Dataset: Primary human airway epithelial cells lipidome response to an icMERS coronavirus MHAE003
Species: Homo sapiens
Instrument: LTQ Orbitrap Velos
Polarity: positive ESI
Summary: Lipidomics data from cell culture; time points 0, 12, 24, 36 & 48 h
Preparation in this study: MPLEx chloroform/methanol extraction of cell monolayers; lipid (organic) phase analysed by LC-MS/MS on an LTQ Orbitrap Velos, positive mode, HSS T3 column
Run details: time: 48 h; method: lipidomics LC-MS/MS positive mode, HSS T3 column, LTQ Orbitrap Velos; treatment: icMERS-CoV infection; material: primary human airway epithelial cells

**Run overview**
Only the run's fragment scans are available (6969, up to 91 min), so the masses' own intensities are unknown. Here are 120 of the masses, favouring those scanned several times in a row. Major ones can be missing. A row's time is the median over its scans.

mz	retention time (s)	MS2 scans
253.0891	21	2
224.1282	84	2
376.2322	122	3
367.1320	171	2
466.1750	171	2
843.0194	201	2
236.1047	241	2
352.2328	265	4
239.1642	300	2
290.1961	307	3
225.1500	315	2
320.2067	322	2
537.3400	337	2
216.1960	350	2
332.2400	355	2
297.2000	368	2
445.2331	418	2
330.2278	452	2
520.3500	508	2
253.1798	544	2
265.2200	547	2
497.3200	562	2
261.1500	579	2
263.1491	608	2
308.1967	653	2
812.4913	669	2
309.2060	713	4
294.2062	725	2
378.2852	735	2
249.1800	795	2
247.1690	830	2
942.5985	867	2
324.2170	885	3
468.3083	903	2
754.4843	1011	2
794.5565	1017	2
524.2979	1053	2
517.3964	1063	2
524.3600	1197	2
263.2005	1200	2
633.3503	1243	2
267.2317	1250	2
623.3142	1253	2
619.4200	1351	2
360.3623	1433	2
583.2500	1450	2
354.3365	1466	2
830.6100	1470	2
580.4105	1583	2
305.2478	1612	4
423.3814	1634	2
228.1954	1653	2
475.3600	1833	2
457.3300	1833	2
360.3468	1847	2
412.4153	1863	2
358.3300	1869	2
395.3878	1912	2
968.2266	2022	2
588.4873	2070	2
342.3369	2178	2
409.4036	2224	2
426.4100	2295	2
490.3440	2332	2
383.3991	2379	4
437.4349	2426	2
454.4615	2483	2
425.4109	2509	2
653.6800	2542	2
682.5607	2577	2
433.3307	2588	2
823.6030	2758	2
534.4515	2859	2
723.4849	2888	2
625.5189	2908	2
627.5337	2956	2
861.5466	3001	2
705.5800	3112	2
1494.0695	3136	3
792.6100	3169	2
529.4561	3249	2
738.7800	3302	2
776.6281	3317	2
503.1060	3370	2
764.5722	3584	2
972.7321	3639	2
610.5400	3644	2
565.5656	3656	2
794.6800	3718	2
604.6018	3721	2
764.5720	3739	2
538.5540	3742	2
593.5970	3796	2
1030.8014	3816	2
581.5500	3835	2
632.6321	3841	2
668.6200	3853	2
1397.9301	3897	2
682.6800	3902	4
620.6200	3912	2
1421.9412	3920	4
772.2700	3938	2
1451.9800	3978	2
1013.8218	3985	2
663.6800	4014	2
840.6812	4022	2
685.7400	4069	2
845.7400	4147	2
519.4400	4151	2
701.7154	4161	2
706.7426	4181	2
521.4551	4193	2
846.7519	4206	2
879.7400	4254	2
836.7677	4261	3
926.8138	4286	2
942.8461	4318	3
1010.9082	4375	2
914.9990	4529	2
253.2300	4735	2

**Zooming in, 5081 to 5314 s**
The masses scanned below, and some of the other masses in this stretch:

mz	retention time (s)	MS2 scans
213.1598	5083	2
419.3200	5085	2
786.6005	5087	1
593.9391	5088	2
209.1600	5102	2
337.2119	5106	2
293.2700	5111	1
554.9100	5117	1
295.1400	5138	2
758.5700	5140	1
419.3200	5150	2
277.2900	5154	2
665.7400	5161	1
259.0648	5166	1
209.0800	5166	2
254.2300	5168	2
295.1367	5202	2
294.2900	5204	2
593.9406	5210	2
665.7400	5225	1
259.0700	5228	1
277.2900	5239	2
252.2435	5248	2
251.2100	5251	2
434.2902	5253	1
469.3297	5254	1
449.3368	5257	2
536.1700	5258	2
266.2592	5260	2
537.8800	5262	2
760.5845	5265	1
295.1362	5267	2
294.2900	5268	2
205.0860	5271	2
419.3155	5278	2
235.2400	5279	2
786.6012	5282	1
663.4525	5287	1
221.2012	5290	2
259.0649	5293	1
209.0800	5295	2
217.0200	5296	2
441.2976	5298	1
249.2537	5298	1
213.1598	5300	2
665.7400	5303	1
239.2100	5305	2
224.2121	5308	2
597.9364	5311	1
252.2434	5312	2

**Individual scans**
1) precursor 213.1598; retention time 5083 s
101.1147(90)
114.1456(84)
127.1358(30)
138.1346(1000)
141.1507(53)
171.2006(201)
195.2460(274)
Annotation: Composition C11H21N2O2+; not identified further. This scan alone may not settle the call. Some main peaks are unassigned, so the spectrum may be mixed.

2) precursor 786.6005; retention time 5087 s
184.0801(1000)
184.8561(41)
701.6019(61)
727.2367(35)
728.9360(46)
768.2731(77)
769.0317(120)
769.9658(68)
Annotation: Tentative composition C44H85NO8P+.

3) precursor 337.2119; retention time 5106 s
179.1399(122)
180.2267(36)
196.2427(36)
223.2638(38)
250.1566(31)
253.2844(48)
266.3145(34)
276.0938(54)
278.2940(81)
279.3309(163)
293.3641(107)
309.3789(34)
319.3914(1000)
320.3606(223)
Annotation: Tentative composition C18H29N2O4+. Some main peaks are unassigned, so the spectrum may be mixed.

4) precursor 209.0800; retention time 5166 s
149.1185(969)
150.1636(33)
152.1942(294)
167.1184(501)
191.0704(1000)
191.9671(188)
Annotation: Likely formula C11H12O4 ([M+H]+, ion C11H13O4+). Some main peaks are unassigned, so the spectrum may be mixed.

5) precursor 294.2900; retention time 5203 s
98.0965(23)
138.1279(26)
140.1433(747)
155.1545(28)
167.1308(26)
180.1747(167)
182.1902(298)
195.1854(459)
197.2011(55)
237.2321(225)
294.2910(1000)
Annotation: Likely formula C18H35N3 ([M+H]+, ion C18H36N3+).
Fragment ions: 294.2910 C18H36N3+ (precursor); 237.2321 C15H29N2+ (C3H7N lost); 197.2011 C12H25N2+ (C6H11N lost); 195.1854 C12H23N2+ (C6H13N lost); 182.1902 C12H24N+ (C6H12N2 lost); 180.1747 C12H22N+ (C6H14N2 lost); 140.1433 C9H18N+ (C9H18N2 lost)

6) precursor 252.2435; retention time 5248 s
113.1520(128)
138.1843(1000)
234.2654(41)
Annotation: Composition C15H30N3+; not identified further. This scan alone may not settle the call. Some main peaks are unassigned, so the spectrum may be mixed.

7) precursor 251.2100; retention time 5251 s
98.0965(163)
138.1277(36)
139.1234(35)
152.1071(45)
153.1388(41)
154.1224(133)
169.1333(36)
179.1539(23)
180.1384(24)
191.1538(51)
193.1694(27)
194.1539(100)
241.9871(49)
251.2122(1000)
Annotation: Tentative formulas, best first: C15H27N2O+ 0.55. The first would be C15H26N2O as [M+H]+. Under C15H27N2O+: assigned ions: 194.1539 C12H20NO+, 193.1694 C12H21N2+, 191.1538 C12H19N2+, 180.1384 C11H18NO+, 179.1539 C11H19N2+, 169.1333 C9H17N2O+, 154.1224 C9H16NO+, 153.1388 C9H17N2+, 152.1071 C9H14NO+, 139.1234 C8H15N2+, 138.1277 C9H16N+, 98.0965 C6H12N+. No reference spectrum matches.

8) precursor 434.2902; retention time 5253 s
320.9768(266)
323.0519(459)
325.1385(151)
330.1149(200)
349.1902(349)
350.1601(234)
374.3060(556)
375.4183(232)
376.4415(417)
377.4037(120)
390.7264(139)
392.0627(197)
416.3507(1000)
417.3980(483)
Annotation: Tentative composition C25H40NO5+. Some main peaks are unassigned, so the spectrum may be mixed.

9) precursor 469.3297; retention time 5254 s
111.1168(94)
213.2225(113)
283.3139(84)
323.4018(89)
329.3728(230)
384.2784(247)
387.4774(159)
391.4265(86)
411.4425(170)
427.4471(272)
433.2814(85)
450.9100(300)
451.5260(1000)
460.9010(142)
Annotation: Small ions: 111.1168 C8H15+. Formula: undetermined. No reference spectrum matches.

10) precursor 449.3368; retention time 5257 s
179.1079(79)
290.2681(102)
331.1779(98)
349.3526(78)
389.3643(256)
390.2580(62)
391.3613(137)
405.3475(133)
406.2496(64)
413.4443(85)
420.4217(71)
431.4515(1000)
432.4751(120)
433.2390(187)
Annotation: Tentative composition C26H45N2O4+. This scan alone may not settle the call. Some main peaks are unassigned, so the spectrum may be mixed.

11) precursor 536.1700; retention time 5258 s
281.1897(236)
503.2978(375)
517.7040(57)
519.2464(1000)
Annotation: Reads as siloxane background ion. This scan alone may not settle the call.

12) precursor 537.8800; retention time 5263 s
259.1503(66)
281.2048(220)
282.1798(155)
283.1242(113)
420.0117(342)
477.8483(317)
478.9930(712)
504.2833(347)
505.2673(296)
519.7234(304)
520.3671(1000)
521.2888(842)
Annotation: Reads as inorganic or metal-containing ion. This scan alone may not settle the call.

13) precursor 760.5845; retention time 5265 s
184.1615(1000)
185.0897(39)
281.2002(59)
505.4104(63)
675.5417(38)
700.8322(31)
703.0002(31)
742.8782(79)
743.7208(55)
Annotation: Composition C42H83NO8P+; not identified further. This scan alone may not settle the call. Some main peaks are unassigned, so the spectrum may be mixed.

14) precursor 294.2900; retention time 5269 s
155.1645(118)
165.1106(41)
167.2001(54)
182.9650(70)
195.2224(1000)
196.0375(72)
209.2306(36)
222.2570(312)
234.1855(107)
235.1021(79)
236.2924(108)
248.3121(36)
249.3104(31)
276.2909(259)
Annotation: Composition C18H36N3+; not identified further. This scan alone may not settle the call. Some main peaks are unassigned, so the spectrum may be mixed.

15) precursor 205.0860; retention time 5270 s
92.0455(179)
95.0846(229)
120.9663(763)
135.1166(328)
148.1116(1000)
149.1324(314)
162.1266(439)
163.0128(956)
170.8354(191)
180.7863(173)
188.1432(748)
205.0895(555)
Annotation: Tentative composition C12H13O3+. This scan alone may not settle the call.

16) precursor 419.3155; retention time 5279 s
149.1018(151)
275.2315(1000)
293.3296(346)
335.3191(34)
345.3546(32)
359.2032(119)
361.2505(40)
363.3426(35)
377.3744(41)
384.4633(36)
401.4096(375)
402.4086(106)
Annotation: Tentative composition C26H43O4+. This scan alone may not settle the call. Some main peaks are unassigned, so the spectrum may be mixed.

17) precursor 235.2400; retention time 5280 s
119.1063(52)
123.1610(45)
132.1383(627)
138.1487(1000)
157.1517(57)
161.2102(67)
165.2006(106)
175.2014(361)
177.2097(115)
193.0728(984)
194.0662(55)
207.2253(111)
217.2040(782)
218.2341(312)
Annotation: Small ions: 132.1383 C7H18NO+. Formula: undetermined. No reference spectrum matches.

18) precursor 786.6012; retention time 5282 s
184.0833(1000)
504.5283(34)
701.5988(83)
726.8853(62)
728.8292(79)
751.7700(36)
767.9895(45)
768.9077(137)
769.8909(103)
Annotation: Tentative composition C44H85NO8P+. This scan alone may not settle the call.

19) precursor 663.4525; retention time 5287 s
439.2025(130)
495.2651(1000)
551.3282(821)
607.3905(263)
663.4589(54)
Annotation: [M+H]+ of C42H63O4P, probably Tris(2,4-di-tert-butylphenyl)phosphate, CC(C)(C)c1ccc(OP(=O)(Oc2ccc(C(C)(C)C)cc2C(C)(C)C)Oc2ccc(C(C)(C)C)cc2C(C)(C)C)c(C(C)(C)C)c1. Class: Organic phosphoric acids and derivatives.
Fragment ions: 663.4589 C42H64O4P+ (precursor); 607.3905 C38H56O4P+ (C4H8 lost); 551.3282 C34H48O4P+ (C8H16 lost); 495.2651 C30H40O4P+ (C12H24 lost); 439.2025 C26H32O4P+
Chance of each structure for C42H63O4P [M+H]+: Tris(2,4-di-tert-butylphenyl)phosphate, CC(C)(C)c1ccc(OP(=O)(Oc2ccc(C(C)(C)C)cc2C(C)(C)C)Oc2ccc(C(C)(C)C)cc2C(C)(C)C)c(C(C)(C)C)c1, p=80%; tris(3,5-ditert-butylphenyl) phosphate, CC(C)(C)c1cc(OP(=O)(Oc2cc(C(C)(C)C)cc(C(C)(C)C)c2)Oc2cc(C(C)(C)C)cc(C(C)(C)C)c2)cc(C(C)(C)C)c1, p=4%; other, p=16%

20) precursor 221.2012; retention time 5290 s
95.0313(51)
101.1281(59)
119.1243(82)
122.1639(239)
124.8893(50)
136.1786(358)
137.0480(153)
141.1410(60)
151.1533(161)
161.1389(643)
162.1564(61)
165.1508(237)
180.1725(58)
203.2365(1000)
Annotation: Tentative composition C14H25N2+. Another ion of the same compound would help confirm this. Some main peaks are unassigned, so the spectrum may be mixed.

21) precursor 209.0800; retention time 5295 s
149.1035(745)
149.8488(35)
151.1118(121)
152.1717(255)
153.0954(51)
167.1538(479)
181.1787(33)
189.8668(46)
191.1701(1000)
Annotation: Tentative composition C11H13O4+. This scan alone may not settle the call. Some main peaks are unassigned, so the spectrum may be mixed.

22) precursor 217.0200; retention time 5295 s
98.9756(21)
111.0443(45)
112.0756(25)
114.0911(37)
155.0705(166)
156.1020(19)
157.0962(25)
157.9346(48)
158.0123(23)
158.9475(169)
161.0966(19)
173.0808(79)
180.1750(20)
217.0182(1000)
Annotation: Formula: undetermined. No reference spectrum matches.

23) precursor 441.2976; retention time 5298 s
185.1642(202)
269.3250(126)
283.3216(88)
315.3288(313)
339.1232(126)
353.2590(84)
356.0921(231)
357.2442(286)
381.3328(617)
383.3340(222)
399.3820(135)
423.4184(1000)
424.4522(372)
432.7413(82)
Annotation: Tentative composition C26H42NaO4+. Another ion of the same compound would help confirm this. Some main peaks are unassigned, so the spectrum may be mixed.

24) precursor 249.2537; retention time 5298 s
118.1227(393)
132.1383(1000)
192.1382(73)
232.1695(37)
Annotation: Small ions: 132.1383 C7H18NO+, 118.1227 C6H16NO+. Formula: undetermined. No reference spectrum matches.

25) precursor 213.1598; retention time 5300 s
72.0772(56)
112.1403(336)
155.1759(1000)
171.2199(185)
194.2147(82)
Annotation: Composition C11H21N2O2+; not identified further. This scan alone may not settle the call. Some main peaks are unassigned, so the spectrum may be mixed.

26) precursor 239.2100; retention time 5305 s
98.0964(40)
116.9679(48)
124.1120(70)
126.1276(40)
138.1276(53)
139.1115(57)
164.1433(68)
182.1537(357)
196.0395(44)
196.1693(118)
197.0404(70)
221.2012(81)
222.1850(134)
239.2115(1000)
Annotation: Likely formula C14H26N2O ([M+H]+, ion C14H27N2O+).
Fragment ions: 239.2115 C14H27N2O+ (precursor); 222.1850 C14H24NO+ (NH3 lost); 221.2012 C14H25N2+ (H2O lost); 196.1693 C12H22NO+ (C2H5N lost); 182.1537 C11H20NO+ (C3H7N lost); 164.1433 C11H18N+ (C3H9NO lost); 139.1115 C9H15O+ (C5H12N2 lost); 138.1276 C9H16N+ (C5H11NO lost); 126.1276 C8H16N+ (C6H11NO lost); 124.1120 C8H14N+ (C6H13NO lost); 98.0964 C6H12N+ (C8H15NO lost)

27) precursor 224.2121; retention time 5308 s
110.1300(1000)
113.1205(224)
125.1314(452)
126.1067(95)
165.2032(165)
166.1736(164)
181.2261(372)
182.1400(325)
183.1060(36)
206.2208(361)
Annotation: Composition C13H26N3+; not identified further. This scan alone may not settle the call. Some main peaks are unassigned, so the spectrum may be mixed.

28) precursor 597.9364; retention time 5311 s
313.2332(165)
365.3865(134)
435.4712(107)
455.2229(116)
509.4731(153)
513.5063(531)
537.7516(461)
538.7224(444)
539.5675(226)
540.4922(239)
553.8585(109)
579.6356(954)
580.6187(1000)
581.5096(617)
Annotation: Reads as inorganic or metal-containing ion.

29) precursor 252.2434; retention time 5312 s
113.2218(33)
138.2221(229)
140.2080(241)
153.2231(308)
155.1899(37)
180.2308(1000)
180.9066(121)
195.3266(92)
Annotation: Composition C15H30N3+; not identified further. This scan alone may not settle the call. Some main peaks are unassigned, so the spectrum may be mixed.

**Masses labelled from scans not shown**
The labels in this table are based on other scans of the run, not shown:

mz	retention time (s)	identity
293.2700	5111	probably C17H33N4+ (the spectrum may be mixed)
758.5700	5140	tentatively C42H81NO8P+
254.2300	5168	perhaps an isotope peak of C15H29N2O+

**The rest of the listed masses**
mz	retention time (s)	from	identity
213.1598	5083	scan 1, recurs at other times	probably C11H21N2O2+ (the spectrum may be mixed) (perhaps background, or a peak's tail)
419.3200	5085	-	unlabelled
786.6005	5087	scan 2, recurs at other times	tentatively C44H85NO8P+ (perhaps background, or a peak's tail)
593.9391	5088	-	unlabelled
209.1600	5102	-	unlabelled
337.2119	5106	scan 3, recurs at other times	tentatively C18H29N2O4+ (the spectrum may be mixed) (perhaps background, or a peak's tail)
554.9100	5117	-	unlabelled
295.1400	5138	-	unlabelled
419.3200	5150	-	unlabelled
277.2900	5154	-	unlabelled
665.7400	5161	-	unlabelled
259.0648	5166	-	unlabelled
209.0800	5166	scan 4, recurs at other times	probably C11H12O4 [M+H]+ (the spectrum may be mixed) (perhaps background, or a peak's tail)
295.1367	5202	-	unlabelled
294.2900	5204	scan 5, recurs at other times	probably C18H35N3 [M+H]+ (perhaps background, or a peak's tail)
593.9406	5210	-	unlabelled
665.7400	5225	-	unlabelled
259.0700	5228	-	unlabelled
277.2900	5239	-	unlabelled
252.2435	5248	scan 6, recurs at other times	probably C15H30N3+ (the spectrum may be mixed) (perhaps background, or a peak's tail)
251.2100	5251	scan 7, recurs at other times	unlabelled (perhaps background, or a peak's tail)
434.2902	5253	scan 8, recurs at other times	tentatively C25H40NO5+ (the spectrum may be mixed) (perhaps background, or a peak's tail)
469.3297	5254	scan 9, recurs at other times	unlabelled (perhaps background, or a peak's tail)
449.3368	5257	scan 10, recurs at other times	tentatively C26H45N2O4+ (the spectrum may be mixed) (perhaps background, or a peak's tail)
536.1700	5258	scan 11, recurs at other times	probably a siloxane background ion (perhaps background, or a peak's tail)
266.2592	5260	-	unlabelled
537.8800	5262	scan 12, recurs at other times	probably an inorganic or metal-containing ion (perhaps background, or a peak's tail)
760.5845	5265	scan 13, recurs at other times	probably C42H83NO8P+ (the spectrum may be mixed) (perhaps background, or a peak's tail)
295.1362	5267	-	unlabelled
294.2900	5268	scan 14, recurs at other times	probably C18H36N3+ (the spectrum may be mixed) (perhaps background, or a peak's tail)
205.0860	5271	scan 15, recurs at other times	tentatively C12H13O3+ (perhaps background, or a peak's tail)
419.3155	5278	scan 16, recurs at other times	tentatively C26H43O4+ (the spectrum may be mixed) (perhaps background, or a peak's tail)
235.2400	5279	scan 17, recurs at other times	unlabelled (perhaps background, or a peak's tail)
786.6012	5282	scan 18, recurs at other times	tentatively C44H85NO8P+ (perhaps background, or a peak's tail)
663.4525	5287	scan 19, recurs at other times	likely Tris(2,4-di-tert-butylphenyl)phosphate, C42H63O4P [M+H]+, usually a lab contaminant (perhaps background, or a peak's tail)
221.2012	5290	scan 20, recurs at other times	tentatively C14H25N2+ (the spectrum may be mixed) (perhaps background, or a peak's tail)
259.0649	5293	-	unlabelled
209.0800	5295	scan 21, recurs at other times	tentatively C11H13O4+ (the spectrum may be mixed) (perhaps background, or a peak's tail)
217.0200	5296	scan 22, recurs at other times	unlabelled (perhaps background, or a peak's tail)
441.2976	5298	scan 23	tentatively C26H42NaO4+ (the spectrum may be mixed)
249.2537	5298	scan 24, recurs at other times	unlabelled (perhaps background, or a peak's tail)
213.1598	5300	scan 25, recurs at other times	probably C11H21N2O2+ (the spectrum may be mixed) (perhaps background, or a peak's tail)
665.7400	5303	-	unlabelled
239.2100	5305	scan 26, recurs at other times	probably C14H26N2O [M+H]+ (perhaps background, or a peak's tail)
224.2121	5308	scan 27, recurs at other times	probably C13H26N3+ (the spectrum may be mixed) (perhaps background, or a peak's tail)
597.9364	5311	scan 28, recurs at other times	probably an inorganic or metal-containing ion (perhaps background, or a peak's tail)
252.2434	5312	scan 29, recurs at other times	probably C15H30N3+ (the spectrum may be mixed) (perhaps background, or a peak's tail)